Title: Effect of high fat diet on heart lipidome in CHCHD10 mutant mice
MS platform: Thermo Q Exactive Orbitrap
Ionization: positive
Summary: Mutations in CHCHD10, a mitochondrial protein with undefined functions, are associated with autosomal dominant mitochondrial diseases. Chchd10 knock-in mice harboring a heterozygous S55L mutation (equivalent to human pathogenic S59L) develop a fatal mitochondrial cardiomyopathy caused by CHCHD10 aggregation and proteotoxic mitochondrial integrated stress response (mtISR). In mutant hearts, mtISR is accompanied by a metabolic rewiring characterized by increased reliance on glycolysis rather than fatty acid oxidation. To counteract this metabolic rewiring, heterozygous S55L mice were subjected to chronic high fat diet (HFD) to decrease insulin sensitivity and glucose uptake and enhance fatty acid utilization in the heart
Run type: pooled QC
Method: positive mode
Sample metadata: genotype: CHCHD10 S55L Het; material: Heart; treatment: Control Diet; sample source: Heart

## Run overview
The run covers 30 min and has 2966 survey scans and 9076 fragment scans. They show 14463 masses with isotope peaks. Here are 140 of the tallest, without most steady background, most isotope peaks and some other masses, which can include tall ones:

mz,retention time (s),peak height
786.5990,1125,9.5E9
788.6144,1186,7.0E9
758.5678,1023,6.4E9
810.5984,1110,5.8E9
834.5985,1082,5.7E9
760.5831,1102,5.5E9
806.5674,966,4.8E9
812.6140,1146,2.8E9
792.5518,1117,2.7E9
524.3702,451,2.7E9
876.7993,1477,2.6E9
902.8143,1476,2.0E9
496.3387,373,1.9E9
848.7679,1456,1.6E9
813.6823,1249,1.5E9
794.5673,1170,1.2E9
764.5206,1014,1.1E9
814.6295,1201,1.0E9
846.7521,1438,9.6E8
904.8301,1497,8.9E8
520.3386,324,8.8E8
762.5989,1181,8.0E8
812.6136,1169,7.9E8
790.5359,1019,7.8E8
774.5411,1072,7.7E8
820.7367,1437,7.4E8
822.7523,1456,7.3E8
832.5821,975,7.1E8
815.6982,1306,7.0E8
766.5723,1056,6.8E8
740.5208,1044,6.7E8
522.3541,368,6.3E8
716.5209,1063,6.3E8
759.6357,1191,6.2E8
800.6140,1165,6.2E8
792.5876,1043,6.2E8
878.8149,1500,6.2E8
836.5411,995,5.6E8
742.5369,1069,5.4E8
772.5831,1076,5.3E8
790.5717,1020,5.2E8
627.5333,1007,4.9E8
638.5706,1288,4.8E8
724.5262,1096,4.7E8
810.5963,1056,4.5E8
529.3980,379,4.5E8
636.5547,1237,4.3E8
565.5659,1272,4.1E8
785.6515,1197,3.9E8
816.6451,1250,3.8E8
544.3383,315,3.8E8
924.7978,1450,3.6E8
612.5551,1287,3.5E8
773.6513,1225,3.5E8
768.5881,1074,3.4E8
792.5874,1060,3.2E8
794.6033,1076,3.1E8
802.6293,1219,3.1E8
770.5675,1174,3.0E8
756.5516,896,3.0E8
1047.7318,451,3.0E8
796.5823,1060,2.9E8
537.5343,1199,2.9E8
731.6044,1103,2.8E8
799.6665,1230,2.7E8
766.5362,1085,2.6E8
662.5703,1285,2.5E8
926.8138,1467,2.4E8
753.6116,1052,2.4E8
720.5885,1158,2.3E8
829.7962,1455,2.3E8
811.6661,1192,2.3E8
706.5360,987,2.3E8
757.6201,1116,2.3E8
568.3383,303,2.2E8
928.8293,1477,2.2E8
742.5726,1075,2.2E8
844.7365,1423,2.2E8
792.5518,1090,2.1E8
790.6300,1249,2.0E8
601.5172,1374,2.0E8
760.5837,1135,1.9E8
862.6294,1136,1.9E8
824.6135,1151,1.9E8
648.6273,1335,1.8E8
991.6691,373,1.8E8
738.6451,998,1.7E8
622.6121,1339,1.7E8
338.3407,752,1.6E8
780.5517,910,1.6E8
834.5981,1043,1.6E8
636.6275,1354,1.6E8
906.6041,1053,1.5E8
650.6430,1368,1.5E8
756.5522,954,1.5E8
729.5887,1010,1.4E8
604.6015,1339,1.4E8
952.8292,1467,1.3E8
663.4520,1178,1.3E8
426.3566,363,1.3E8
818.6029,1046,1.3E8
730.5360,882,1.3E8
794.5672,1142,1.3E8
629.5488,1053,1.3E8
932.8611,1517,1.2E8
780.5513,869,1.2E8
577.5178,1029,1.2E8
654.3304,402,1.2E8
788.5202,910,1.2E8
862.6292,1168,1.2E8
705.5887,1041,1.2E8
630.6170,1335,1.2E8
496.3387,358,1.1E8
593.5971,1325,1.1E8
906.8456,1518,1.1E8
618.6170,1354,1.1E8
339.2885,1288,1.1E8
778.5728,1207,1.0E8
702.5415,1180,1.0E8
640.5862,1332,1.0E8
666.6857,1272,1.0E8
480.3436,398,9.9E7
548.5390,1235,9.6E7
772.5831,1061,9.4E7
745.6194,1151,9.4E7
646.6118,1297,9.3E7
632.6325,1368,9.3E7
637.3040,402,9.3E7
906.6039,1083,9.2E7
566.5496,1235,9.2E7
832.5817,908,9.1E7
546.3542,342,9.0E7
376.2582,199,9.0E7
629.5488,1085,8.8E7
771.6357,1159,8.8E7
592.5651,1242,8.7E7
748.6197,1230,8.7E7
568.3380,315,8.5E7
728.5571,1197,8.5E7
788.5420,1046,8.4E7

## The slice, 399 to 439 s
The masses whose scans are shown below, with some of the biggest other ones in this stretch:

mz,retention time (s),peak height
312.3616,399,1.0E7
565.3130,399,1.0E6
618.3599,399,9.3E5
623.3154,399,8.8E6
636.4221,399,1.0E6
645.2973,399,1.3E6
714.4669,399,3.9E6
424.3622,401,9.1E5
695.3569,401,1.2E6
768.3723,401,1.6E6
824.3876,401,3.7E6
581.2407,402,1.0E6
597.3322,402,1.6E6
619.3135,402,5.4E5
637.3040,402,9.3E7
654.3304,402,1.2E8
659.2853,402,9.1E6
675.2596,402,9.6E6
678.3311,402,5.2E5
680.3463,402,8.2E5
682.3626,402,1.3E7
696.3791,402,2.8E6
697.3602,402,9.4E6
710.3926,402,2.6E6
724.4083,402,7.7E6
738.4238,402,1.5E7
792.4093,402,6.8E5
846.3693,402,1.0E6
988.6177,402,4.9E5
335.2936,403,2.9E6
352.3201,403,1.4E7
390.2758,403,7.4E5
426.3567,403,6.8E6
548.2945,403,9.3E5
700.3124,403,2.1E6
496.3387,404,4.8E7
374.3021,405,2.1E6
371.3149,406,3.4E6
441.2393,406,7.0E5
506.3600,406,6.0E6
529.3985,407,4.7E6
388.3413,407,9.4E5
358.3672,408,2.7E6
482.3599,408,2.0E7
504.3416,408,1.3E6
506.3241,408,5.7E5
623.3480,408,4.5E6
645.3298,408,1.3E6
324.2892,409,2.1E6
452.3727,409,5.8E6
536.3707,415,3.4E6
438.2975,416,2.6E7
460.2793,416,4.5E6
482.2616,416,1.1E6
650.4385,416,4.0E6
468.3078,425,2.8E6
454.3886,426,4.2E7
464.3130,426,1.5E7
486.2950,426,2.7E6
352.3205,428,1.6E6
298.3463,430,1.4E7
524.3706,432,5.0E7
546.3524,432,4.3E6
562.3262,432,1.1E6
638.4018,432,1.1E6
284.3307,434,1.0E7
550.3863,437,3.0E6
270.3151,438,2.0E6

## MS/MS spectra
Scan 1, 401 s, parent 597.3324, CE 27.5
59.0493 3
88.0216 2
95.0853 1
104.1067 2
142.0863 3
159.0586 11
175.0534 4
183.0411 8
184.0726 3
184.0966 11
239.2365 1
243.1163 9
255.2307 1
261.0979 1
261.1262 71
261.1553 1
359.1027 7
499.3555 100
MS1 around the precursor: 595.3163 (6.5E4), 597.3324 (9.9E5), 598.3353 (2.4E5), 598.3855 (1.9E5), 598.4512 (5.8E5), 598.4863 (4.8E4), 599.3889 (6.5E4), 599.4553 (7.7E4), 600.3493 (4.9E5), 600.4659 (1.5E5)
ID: Tentatively hexadecanoyl-4'-phosphopantetheine, CCCCCCCCCCCCCCCC(=O)SCCNC(=O)CCNC(=O)C(O)C(C)(C)COP(=O)(O)O or a related isomer (C27H53N2O8PS, [M+H]+).
Fragment ions:
  m/z 159.0586 C6H11N2OS+
  m/z 183.0411 C5H12O5P+
  m/z 184.0966 C9H14NO3+
  m/z 359.1027 C11H24N2O7PS+
  m/z 499.3555 C27H51N2O4S+

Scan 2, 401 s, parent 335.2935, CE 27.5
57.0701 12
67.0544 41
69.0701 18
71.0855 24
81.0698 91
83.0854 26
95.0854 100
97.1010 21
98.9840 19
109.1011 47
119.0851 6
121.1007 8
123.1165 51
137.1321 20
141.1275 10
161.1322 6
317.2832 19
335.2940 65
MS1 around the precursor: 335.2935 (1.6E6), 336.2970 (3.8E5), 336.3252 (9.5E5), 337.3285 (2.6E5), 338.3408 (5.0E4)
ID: Ion formula C22H39O2+; adduct and structure open. Likely class: Fatty Acyls.
Fragment ions:
  m/z 57.0701 C4H9+
  m/z 67.0544 C5H7+
  m/z 69.0701 C5H9+
  m/z 71.0855 C5H11+
  m/z 81.0698 C6H9+
  m/z 83.0854 C6H11+
  m/z 95.0854 C7H11+
  m/z 97.1010 C7H13+
  m/z 109.1011 C8H13+
  m/z 119.0851 C9H11+
  m/z 121.1007 C9H13+
  m/z 123.1165 C9H15+
  m/z 137.1321 C10H17+
  m/z 141.1275 C9H17O+
  m/z 161.1322 C12H17+
  m/z 317.2832 C22H37O+
  m/z 335.2940 precursor

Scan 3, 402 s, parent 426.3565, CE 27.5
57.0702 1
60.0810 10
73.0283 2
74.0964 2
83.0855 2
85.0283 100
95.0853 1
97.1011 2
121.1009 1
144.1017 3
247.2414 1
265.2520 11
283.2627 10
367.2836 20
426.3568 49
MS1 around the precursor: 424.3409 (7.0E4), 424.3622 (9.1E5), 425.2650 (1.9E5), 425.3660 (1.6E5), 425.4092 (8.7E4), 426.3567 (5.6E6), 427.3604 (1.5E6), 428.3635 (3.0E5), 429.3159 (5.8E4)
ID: Ion formula C25H48NO4+; adduct and structure open. Likely class: Fatty Acyls.
Fragment ions:
  m/z 60.0810 C3H10N+
  m/z 85.0283 C4H5O2+
  m/z 265.2520 C18H33O+
  m/z 283.2627 C18H35O2+
  m/z 367.2836 C22H39O4+
  m/z 426.3568 precursor

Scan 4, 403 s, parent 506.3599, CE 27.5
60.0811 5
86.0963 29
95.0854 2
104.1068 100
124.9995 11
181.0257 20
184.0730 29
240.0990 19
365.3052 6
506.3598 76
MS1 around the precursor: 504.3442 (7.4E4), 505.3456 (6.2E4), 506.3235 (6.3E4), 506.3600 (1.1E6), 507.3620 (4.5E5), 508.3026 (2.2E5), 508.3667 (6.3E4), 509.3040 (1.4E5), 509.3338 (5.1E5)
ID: Lipid LPC O-18:2 (C26H52NO6P, [M+H]+); chains and positions are not fixed.
Fragment ions:
  m/z 60.0811 C3H10N+
  m/z 86.0963 C5H12N+
  m/z 104.1068 C5H14NO+
  m/z 124.9995 C2H6O4P+
  m/z 181.0257 C5H10O5P+
  m/z 240.0990 C8H19NO5P+
  m/z 365.3052 C23H41O3+
  m/z 506.3598 precursor

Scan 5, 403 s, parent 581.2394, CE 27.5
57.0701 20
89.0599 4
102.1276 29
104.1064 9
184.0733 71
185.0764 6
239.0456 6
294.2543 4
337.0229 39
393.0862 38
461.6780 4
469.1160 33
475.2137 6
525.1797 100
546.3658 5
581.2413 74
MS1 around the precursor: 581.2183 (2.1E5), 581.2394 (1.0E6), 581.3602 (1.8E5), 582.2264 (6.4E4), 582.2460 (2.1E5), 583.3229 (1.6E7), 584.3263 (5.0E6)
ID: Fragments with one fitting formula: 104.1064 C5H14NO+, 102.1276 C6H16N+, 57.0701 C4H9+.

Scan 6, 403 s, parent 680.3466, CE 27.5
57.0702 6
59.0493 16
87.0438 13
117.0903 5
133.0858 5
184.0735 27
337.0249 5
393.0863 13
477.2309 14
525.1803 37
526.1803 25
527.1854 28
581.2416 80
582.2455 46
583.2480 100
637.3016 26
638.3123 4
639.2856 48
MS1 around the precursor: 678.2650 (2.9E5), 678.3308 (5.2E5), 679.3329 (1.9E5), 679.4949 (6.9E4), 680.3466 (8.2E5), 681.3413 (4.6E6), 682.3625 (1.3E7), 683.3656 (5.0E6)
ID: Fragments with one fitting formula: 87.0438 C4H7O2+, 59.0493 C3H7O+, 57.0702 C4H9+.

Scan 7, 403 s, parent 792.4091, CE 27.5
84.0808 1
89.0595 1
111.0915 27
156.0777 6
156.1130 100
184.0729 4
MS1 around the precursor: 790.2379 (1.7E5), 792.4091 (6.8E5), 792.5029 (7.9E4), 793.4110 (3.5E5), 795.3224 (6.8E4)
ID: Fragments with one fitting formula: 156.1130 C7H14N3O+, 111.0915 C6H11N2+.

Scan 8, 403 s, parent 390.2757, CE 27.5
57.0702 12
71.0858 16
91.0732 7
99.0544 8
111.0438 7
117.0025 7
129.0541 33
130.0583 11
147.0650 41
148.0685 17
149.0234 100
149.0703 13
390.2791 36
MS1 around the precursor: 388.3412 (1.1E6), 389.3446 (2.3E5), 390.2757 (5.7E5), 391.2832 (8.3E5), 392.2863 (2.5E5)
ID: Ion formula C22H41KNO2+; adduct and structure open. This ion alone may not settle the call.
Fragment ions:
  m/z 57.0702 C4H9+
  m/z 71.0858 C5H11+
  m/z 111.0438 C6H7O2+
  m/z 390.2791 precursor

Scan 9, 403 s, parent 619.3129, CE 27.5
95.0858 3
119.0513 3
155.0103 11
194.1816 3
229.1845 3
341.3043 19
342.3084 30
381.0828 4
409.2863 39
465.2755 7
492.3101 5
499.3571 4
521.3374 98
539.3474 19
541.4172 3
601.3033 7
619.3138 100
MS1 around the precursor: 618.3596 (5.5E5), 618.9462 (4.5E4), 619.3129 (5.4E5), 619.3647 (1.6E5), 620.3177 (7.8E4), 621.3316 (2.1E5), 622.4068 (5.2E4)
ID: Appears at about the same time as scan 1, and the two masses fit one molecule, C27H53N2O8PS, as [M+H]+ there and [M+Na]+ here. Tentatively hexadecanoyl-4'-phosphopantetheine, CCCCCCCCCCCCCCCC(=O)SCCNC(=O)CCNC(=O)C(O)C(C)(C)COP(=O)(O)O or a related isomer (C27H53N2O8PS, [M+Na]+). This ion alone may not settle the call.
Fragment ions:
  m/z 492.3101 C26H47NNaO4S+
  m/z 521.3374 C27H50N2NaO4S+
  m/z 539.3474 C27H52N2NaO5S+
  m/z 601.3033 C27H51N2NaO7PS+
  m/z 619.3138 precursor

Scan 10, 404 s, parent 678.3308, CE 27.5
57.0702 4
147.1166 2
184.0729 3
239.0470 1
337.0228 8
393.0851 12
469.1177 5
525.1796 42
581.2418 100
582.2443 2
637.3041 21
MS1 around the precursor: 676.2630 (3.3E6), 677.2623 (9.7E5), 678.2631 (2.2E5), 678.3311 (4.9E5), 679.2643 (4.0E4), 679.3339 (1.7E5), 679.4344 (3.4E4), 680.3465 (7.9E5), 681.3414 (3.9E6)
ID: Ion formula probably C35H54NO8P2+. This ion alone may not settle the call.
Fragment ions:
  m/z 337.0228 C11H15O8P2+
  m/z 393.0851 C15H23O8P2+
  m/z 469.1177 C21H27O8P2+
  m/z 525.1796 C25H35O8P2+
  m/z 581.2418 C29H43O8P2+
  m/z 637.3041 C33H51O8P2+

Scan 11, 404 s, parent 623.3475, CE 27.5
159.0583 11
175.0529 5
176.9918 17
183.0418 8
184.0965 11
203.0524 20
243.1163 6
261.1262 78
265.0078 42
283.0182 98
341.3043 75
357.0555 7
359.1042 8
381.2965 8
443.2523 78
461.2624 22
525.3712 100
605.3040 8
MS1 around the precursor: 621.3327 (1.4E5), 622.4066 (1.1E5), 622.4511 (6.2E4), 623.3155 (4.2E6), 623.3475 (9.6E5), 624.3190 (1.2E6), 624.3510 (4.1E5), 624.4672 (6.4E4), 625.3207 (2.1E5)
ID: Tentatively CCCCCCCCC=CCCCCCCCC(=O)SCCNC(=O)CCNC(=O)C(O)C(C)(C)COP(=O)(O)O or a related isomer (C29H55N2O8PS, [M+H]+). Likely class: Carboxylic acids and derivatives. The spectrum may be mixed.
Fragment ions:
  m/z 159.0583 C6H11N2OS+
  m/z 175.0529 C6H11N2O2S+
  m/z 183.0418 C5H12O5P+
  m/z 184.0965 C9H14NO3+
  m/z 203.0524 C12H11OS+
  m/z 341.3043 C21H41O3+
  m/z 359.1042 C11H24N2O7PS+
  m/z 525.3712 C29H53N2O4S+

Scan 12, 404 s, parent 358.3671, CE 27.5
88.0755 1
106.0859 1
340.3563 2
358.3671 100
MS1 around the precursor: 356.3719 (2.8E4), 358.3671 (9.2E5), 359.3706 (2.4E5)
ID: Ion formula C22H48NO2+; adduct and structure open.
Fragment ions:
  m/z 340.3563 C22H46NO+
  m/z 358.3671 precursor

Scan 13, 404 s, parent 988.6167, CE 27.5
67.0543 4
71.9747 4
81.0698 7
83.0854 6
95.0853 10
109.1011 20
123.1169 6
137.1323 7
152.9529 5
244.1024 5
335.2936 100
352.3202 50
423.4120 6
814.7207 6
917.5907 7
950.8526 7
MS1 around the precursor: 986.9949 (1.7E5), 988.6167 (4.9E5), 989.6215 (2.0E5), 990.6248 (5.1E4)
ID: Fragments with one fitting formula: 137.1323 C10H17+, 123.1169 C9H15+, 109.1011 C8H13+, 95.0853 C7H11+, 83.0854 C6H11+, 81.0698 C6H9+.

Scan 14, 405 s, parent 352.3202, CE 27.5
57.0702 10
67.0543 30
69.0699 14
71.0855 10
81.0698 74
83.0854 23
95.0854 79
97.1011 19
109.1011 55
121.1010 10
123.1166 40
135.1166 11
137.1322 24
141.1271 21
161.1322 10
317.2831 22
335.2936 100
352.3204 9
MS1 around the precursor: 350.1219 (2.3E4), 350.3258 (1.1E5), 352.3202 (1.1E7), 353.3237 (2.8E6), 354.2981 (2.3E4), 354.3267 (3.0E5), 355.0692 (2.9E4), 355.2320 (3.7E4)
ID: Comes out with scan 8, and together they fit one molecule, C22H41NO2, as [M+K]+ there and [M+H]+ here. That would make the ion C22H42NO2+.
Fragment ions:
  m/z 57.0702 C4H9+
  m/z 67.0543 C5H7+
  m/z 69.0699 C5H9+
  m/z 71.0855 C5H11+
  m/z 81.0698 C6H9+
  m/z 83.0854 C6H11+
  m/z 95.0854 C7H11+
  m/z 97.1011 C7H13+
  m/z 109.1011 C8H13+
  m/z 121.1010 C9H13+
  m/z 123.1166 C9H15+
  m/z 135.1166 C10H15+
  m/z 137.1322 C10H17+
  m/z 141.1271 C9H17O+
  m/z 161.1322 C12H17+
  m/z 317.2831 C22H37O+
  m/z 335.2936 C22H39O2+
  m/z 352.3204 precursor

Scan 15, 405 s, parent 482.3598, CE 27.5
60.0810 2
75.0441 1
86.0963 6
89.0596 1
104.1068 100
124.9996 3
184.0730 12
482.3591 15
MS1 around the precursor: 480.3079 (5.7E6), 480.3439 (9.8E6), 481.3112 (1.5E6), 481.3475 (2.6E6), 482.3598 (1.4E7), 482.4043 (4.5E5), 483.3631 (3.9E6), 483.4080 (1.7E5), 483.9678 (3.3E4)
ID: [M+H]+ of LPC O-16:0, C24H52NO6P; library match, given at the level the spectrum supports. Class: ether lysophosphatidylcholine.
Fragment ions:
  m/z 60.0810 C3H10N+
  m/z 75.0441 C3H7O2+
  m/z 86.0963 C5H12N+
  m/z 104.1068 C5H14NO+
  m/z 124.9996 C2H6O4P+
  m/z 482.3591 precursor

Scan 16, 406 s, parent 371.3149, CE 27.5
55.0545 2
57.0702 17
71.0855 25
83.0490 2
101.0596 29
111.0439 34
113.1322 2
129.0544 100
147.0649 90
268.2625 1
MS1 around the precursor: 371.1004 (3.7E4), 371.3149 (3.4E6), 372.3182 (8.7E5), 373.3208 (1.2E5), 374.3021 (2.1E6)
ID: Neutral formula C22H42O4 ([M+H]+); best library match Di(2-ethylhexyl) adipate, SMILES CCCCC(CC)COC(=O)CCCCC(=O)OCC(CC)CCCC. Compound class: Fatty Acyls.
Fragment ions:
  m/z 55.0545 C4H7+
  m/z 57.0702 C4H9+ (*CCCC)
  m/z 71.0855 C5H11+
  m/z 101.0596 C5H9O2+
  m/z 111.0439 C6H7O2+
  m/z 129.0544 C6H9O3+
  m/z 147.0649 C6H11O4+

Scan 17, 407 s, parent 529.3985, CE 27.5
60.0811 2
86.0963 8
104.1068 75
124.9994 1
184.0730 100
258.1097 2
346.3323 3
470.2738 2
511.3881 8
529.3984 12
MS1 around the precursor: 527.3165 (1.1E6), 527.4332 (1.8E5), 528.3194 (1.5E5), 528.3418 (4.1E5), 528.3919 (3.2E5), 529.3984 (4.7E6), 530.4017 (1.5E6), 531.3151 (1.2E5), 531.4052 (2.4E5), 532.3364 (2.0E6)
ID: Level 4: C32H53N2O4+.
Fragment ions:
  m/z 86.0963 C5H12N+
  m/z 104.1068 C5H14NO+
  m/z 511.3881 C32H51N2O3+
  m/z 529.3984 precursor

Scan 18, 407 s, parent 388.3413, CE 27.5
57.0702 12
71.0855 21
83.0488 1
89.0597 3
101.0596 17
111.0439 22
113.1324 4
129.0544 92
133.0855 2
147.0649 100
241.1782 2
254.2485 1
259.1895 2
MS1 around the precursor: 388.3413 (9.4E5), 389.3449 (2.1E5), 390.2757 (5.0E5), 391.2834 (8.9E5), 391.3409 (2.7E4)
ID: Ion formula C22H46NO4+; adduct and structure open. Likely class: Fatty Acyls.
Fragment ions:
  m/z 57.0702 C4H9+
  m/z 71.0855 C5H11+
  m/z 101.0596 C5H9O2+
  m/z 111.0439 C6H7O2+
  m/z 129.0544 C6H9O3+
  m/z 147.0649 C6H11O4+

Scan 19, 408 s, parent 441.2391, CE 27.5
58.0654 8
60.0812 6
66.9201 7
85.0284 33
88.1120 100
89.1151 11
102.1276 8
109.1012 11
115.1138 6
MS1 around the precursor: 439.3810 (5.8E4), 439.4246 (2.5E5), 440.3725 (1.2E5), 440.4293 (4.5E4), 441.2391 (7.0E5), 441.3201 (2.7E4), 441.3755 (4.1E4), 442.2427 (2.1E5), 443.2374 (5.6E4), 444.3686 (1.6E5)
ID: Ion formula C25H38KO4+; adduct and structure open. This ion alone may not settle the call. Much of the strong signal is not assigned to this ion.

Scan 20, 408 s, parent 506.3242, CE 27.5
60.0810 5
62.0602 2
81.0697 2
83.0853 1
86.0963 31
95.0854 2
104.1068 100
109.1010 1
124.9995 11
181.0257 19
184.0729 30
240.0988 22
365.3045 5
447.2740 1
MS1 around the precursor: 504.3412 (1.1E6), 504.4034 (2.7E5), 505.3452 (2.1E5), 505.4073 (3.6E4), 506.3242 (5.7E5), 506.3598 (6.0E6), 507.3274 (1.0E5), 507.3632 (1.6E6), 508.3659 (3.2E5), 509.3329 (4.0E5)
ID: Ion formula C25H49NO7P+; adduct and structure open. Likely class: Glycerophospholipids.
Fragment ions:
  m/z 60.0810 C3H10N+
  m/z 86.0963 C5H12N+
  m/z 104.1068 C5H14NO+
  m/z 124.9995 C2H6O4P+
  m/z 181.0257 C5H10O5P+
  m/z 240.0988 C8H19NO5P+
  m/z 365.3045 C23H41O3+

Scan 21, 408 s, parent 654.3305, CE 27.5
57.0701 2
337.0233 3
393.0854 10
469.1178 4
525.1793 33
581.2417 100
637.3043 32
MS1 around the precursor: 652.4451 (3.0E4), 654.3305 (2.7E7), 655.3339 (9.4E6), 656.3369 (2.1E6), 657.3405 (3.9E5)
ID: Tentatively CC(C)(C)c1ccc(OP2(=O)OCC3(CO2)COP(=O)(Oc2ccc(C(C)(C)C)cc2C(C)(C)C)OC3)c(C(C)(C)C)c1 (C33H50O8P2, [M+NH4]+). Likely class: Organic phosphoric acids and derivatives.
Fragment ions:
  m/z 393.0854 C15H23O8P2+
  m/z 469.1178 C21H27O8P2+
  m/z 525.1793 C25H35O8P2+
  m/z 581.2417 C29H43O8P2+
  m/z 637.3043 C33H51O8P2+
Ranked candidates for C33H50O8P2 [M+NH4]+:
  CC(C)(C)c1ccc(OP2(=O)OCC3(CO2)COP(=O)(Oc2ccc(C(C)(C)C)cc2C(C)(C)C)OC3)c(C(C)(C)C)c1 0.65
  not listed 0.35

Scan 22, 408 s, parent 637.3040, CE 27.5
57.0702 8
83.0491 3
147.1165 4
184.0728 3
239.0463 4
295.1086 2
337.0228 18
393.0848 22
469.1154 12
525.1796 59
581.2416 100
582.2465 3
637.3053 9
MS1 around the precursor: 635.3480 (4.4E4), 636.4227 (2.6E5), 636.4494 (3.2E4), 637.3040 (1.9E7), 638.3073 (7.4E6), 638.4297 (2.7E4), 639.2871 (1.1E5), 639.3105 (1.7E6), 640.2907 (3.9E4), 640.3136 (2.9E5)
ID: Appears at about the same time as scan 21, and the two masses fit one molecule, C33H50O8P2, as [M+NH4]+ there and [M+H]+ here. Tentatively CC(C)(C)c1ccc(OP2(=O)OCC3(CO2)COP(=O)(Oc2ccc(C(C)(C)C)cc2C(C)(C)C)OC3)c(C(C)(C)C)c1 (C33H50O8P2, [M+H]+). Likely class: Organic phosphoric acids and derivatives.
Fragment ions:
  m/z 57.0702 C4H9+
  m/z 147.1165 C11H15+
  m/z 239.0463 C11H12O4P+
  m/z 337.0228 C11H15O8P2+
  m/z 393.0848 C15H23O8P2+
  m/z 469.1154 C21H27O8P2+
  m/z 525.1796 C25H35O8P2+
  m/z 581.2416 C29H43O8P2+
  m/z 637.3053 precursor
Ranked candidates for C33H50O8P2 [M+H]+:
  CC(C)(C)c1ccc(OP2(=O)OCC3(CO2)COP(=O)(Oc2ccc(C(C)(C)C)cc2C(C)(C)C)OC3)c(C(C)(C)C)c1 0.65
  not listed 0.35

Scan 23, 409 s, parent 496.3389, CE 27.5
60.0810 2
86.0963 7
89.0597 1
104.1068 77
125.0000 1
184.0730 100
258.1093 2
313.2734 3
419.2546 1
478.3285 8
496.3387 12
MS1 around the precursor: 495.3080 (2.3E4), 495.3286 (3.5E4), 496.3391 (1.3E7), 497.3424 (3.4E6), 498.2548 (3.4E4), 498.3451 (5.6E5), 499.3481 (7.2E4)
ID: lysophosphatidylcholine; LPC 16:0; C24H50NO7P; [M+H]+. The spectrum gives chain length, not branching or attachment site.
Fragment ions:
  m/z 86.0963 C5H12N+
  m/z 104.1068 C5H14NO+
  m/z 478.3285 C24H49NO6P+
  m/z 496.3387 precursor

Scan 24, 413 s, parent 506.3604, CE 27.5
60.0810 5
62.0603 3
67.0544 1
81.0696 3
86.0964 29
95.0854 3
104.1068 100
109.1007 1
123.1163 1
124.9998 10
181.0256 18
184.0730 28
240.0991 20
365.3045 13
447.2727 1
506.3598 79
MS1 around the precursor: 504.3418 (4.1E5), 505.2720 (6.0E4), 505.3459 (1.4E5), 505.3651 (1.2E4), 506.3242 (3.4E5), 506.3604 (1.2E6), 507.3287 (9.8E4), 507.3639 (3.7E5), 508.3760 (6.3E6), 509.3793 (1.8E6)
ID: Lipid LPC O-18:2 (C26H52NO6P, [M+H]+); chains and positions are not fixed.
Fragment ions:
  m/z 60.0810 C3H10N+
  m/z 86.0964 C5H12N+
  m/z 104.1068 C5H14NO+
  m/z 124.9998 C2H6O4P+
  m/z 181.0256 C5H10O5P+
  m/z 240.0991 C8H19NO5P+
  m/z 365.3045 C23H41O3+
  m/z 506.3598 precursor

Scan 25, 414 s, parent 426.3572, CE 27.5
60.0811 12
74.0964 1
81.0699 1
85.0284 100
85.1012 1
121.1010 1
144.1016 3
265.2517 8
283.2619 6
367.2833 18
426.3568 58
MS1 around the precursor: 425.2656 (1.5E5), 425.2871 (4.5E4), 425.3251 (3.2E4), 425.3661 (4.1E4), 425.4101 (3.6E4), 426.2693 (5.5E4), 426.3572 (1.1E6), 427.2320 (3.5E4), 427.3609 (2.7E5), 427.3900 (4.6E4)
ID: Level 3: CAR 18:1 | C25H47NO4 | [M+H]+.
Fragment ions:
  m/z 60.0811 C3H10N+
  m/z 85.0284 C4H5O2+
  m/z 265.2517 C18H33O+
  m/z 283.2619 C18H35O2+
  m/z 367.2833 C22H39O4+
  m/z 426.3568 precursor

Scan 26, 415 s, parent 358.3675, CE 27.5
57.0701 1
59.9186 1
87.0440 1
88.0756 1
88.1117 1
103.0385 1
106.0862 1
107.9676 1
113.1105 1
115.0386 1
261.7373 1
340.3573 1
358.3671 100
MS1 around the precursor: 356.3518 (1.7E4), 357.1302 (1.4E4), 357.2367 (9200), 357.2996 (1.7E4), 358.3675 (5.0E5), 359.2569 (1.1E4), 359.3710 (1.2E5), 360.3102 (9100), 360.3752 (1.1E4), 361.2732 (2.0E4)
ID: Ion formula C22H48NO2+; adduct and structure open.
Fragment ions:
  m/z 57.0701 C4H9+
  m/z 87.0440 C4H7O2+
  m/z 88.0756 C4H10NO+
  m/z 88.1117 C5H14N+
  m/z 106.0862 C4H12NO2+
  m/z 340.3573 C22H46NO+
  m/z 358.3671 precursor
Ranked candidates for C22H44O2 [M+NH4]+:
  behenic-acid, CCCCCCCCCCCCCCCCCCCCCC(=O)O 0.29
  not listed 0.71

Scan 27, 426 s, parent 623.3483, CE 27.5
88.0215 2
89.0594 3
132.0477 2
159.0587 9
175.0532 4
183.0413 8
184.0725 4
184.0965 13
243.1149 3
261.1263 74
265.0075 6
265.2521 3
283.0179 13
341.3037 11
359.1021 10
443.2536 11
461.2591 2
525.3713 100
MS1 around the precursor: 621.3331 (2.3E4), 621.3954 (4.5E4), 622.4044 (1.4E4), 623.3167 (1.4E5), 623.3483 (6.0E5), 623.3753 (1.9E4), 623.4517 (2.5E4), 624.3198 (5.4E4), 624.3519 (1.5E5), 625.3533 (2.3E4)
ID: Tentatively CCCCCCCCC=CCCCCCCCC(=O)SCCNC(=O)CCNC(=O)C(O)C(C)(C)COP(=O)(O)O or a related isomer (C29H55N2O8PS, [M+H]+). Likely class: Carboxylic acids and derivatives.
Fragment ions:
  m/z 159.0587 C6H11N2OS+
  m/z 183.0413 C5H12O5P+
  m/z 184.0965 C9H14NO3+
  m/z 265.0075 C12H10O3PS+
  m/z 283.0179 C12H12O4PS+
  m/z 341.3037 C21H41O3+
  m/z 359.1021 C11H24N2O7PS+
  m/z 525.3713 C29H53N2O4S+

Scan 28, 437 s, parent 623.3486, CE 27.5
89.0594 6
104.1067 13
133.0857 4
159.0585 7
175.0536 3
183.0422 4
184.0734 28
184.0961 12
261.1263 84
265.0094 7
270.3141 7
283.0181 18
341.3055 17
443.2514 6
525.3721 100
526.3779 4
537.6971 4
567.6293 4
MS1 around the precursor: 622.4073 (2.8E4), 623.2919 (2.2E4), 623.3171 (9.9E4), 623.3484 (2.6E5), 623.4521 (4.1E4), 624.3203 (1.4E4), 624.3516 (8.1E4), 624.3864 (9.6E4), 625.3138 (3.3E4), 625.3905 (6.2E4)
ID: Tentatively CCCCCCCCC=CCCCCCCCC(=O)SCCNC(=O)CCNC(=O)C(O)C(C)(C)COP(=O)(O)O or a related isomer (C29H55N2O8PS, [M+H]+). Likely class: Carboxylic acids and derivatives.
Fragment ions:
  m/z 104.1067 C5H14NO+
  m/z 159.0585 C6H11N2OS+
  m/z 184.0961 C9H14NO3+
  m/z 270.3141 C18H40N+
  m/z 283.0181 C12H12O4PS+
  m/z 341.3055 C21H41O3+
  m/z 525.3721 C29H53N2O4S+

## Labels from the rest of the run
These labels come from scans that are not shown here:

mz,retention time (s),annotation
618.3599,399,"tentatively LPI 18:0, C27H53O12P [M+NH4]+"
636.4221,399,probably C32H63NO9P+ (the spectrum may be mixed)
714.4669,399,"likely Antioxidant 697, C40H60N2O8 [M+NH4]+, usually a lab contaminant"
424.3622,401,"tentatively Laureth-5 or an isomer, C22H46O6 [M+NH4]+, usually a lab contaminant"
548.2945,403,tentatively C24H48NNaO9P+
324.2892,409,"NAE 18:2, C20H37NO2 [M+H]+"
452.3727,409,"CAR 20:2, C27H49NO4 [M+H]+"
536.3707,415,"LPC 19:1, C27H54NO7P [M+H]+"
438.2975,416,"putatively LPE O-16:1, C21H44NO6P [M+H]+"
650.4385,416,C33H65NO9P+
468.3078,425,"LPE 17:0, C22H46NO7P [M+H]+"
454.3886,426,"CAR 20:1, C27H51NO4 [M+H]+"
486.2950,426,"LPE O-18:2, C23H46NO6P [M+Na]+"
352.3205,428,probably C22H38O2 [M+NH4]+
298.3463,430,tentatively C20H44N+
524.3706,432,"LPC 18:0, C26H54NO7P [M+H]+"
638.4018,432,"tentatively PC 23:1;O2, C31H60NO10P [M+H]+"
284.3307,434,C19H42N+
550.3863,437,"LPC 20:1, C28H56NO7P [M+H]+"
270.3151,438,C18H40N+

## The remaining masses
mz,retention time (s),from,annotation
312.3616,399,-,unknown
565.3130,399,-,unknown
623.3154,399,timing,probably [M+Na]+ of the molecule that gives 618.3599 (tentatively LPI 18:0)
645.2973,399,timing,probably [M+2Na-H]+ of the molecule that gives 618.3599 (tentatively LPI 18:0)
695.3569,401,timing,probably [M+NH4]+ of the molecule that gives 678.3311 (tentatively C35H53NO8P2)
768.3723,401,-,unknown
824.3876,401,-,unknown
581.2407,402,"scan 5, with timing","probably an in-source fragment of the molecule that gives 654.3304 (C33H50O8P2), usually a lab contaminant"
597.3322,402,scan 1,"tentatively hexadecanoyl-4'-phosphopantetheine or an isomer, C27H53N2O8PS [M+H]+"
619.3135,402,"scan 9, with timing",probably [M+Na]+ of the molecule that gives 597.3322 (tentatively hexadecanoyl-4'-phosphopantetheine or an isomer)
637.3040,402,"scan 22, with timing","probably [M+H]+ of the molecule that gives 654.3304 (C33H50O8P2), usually a lab contaminant"
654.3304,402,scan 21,"tentatively CC(C)(C)c1ccc(OP2(=O)OCC3(CO2)COP(=O)(Oc2ccc(C(C)(C)C)cc2C(C)(C)C)OC3)c(C(C)(C)C)c1, C33H50O8P2 [M+NH4]+, usually a lab contaminant"
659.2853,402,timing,"probably [M+Na]+ of the molecule that gives 654.3304 (C33H50O8P2), usually a lab contaminant"
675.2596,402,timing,"probably [M+K]+ of the molecule that gives 654.3304 (C33H50O8P2), usually a lab contaminant"
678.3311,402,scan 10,"tentatively C35H54NO8P2+, which with 700.3124 and 695.3569 fits [M+H]+ of C35H53NO8P2"
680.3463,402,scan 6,unknown
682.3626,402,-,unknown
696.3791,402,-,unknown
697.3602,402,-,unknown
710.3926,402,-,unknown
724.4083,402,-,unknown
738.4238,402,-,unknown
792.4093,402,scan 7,unknown
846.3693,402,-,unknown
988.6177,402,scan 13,unknown
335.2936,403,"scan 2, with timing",probably [M+H-NH3]+ of the molecule that gives 352.3201 (C22H41NO2)
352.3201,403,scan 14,"C22H42NO2+, which with 374.3021, 390.2758 and 335.2936 fits [M+H]+ of C22H41NO2"
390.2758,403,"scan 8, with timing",probably [M+K]+ of the molecule that gives 352.3201 (C22H41NO2)
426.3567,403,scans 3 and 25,"CAR 18:1, C25H47NO4 [M+H]+"
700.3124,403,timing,probably [M+Na]+ of the molecule that gives 678.3311 (tentatively C35H53NO8P2)
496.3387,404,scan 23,"LPC 16:0, C24H50NO7P [M+H]+"
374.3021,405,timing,probably [M+Na]+ of the molecule that gives 352.3201 (C22H41NO2)
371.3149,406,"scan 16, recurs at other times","putatively Di(2-ethylhexyl) adipate, C22H42O4 [M+H]+, usually a lab contaminant (perhaps background, or a peak's tail)"
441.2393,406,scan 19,probably C25H38KO4+ (the spectrum may be mixed)
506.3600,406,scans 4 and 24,"LPC O-18:2, C26H52NO6P [M+H]+"
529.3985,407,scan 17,C32H53N2O4+
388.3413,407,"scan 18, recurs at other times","C22H46NO4+ (perhaps background, or a peak's tail)"
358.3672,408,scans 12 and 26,C22H48NO2+
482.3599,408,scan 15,"putatively LPC O-16:0, C24H52NO6P [M+H]+"
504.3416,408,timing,probably [M+Na]+ of the molecule that gives 482.3599 (putatively LPC O-16:0)
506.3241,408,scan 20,C25H49NO7P+
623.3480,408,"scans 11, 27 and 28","tentatively CCCCCCCCC=CCCCCCCCC(=O)SCCNC(=O)CCNC(=O)C(O)C(C)(C)COP(=O)(O)O or an isomer, C29H55N2O8PS [M+H]+ (the spectrum may be mixed)"
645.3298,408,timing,probably [M+Na]+ of the molecule that gives 623.3480 (C29H55N2O8PS)
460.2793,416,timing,probably [M+Na]+ of the molecule that gives 438.2975 (putatively LPE O-16:1)
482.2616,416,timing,probably [M+2Na-H]+ of the molecule that gives 438.2975 (putatively LPE O-16:1)
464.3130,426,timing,probably [M+H]+ of the molecule that gives 486.2950 (LPE O-18:2)
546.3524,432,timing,probably [M+Na]+ of the molecule that gives 524.3706 (LPC 18:0)
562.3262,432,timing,probably [M+K]+ of the molecule that gives 524.3706 (LPC 18:0)

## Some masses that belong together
- At 399 s, 3 masses probably come from one molecule, tentatively LPI 18:0 (C27H53O12P): 618.3599 [M+NH4]+, 623.3154 [M+Na]+ and 645.2973 [M+2Na-H]+.
- At 402 s, 5 masses probably come from one molecule, tentatively CC(C)(C)c1ccc(OP2(=O)OCC3(CO2)COP(=O)(Oc2ccc(C(C)(C)C)cc2C(C)(C)C)OC3)c(C(C)(C)C)c1 (C33H50O8P2), usually a lab contaminant: 654.3304 [M+NH4]+, 637.3040 [M+H]+, 659.2853 [M+Na]+, 675.2596 [M+K]+ and 581.2407 fragment.
- At 402 s, 2 masses probably come from one molecule, tentatively hexadecanoyl-4'-phosphopantetheine or an isomer (C27H53N2O8PS): 597.3322 [M+H]+ and 619.3135 [M+Na]+.
- At 402 s, 3 masses probably come from one molecule, C35H53NO8P2: 678.3311 [M+H]+, 700.3124 [M+Na]+ and 695.3569 [M+NH4]+.
- At 403 s, 4 masses probably come from one molecule, C22H41NO2: 352.3201 [M+H]+, 374.3021 [M+Na]+, 390.2758 [M+K]+ and 335.2936 [M+H-NH3]+.
- At 408 s, 2 masses probably come from one molecule, putatively LPC O-16:0 (C24H52NO6P): 482.3599 [M+H]+ and 504.3416 [M+Na]+.
- At 408 s, 2 masses probably come from one molecule, tentatively CCCCCCCCC=CCCCCCCCC(=O)SCCNC(=O)CCNC(=O)C(O)C(C)(C)COP(=O)(O)O or an isomer (C29H55N2O8PS): 623.3480 [M+H]+ and 645.3298 [M+Na]+.
- At 416 s, 3 masses probably come from one molecule, putatively LPE O-16:1 (C21H44NO6P): 438.2975 [M+H]+, 460.2793 [M+Na]+ and 482.2616 [M+2Na-H]+.
- At 426 s, 2 masses probably come from one molecule, LPE O-18:2 (C23H46NO6P): 486.2950 [M+Na]+ and 464.3130 [M+H]+.
- At 432 s, 3 masses probably come from one molecule, LPC 18:0 (C26H54NO7P): 524.3706 [M+H]+, 546.3524 [M+Na]+ and 562.3262 [M+K]+.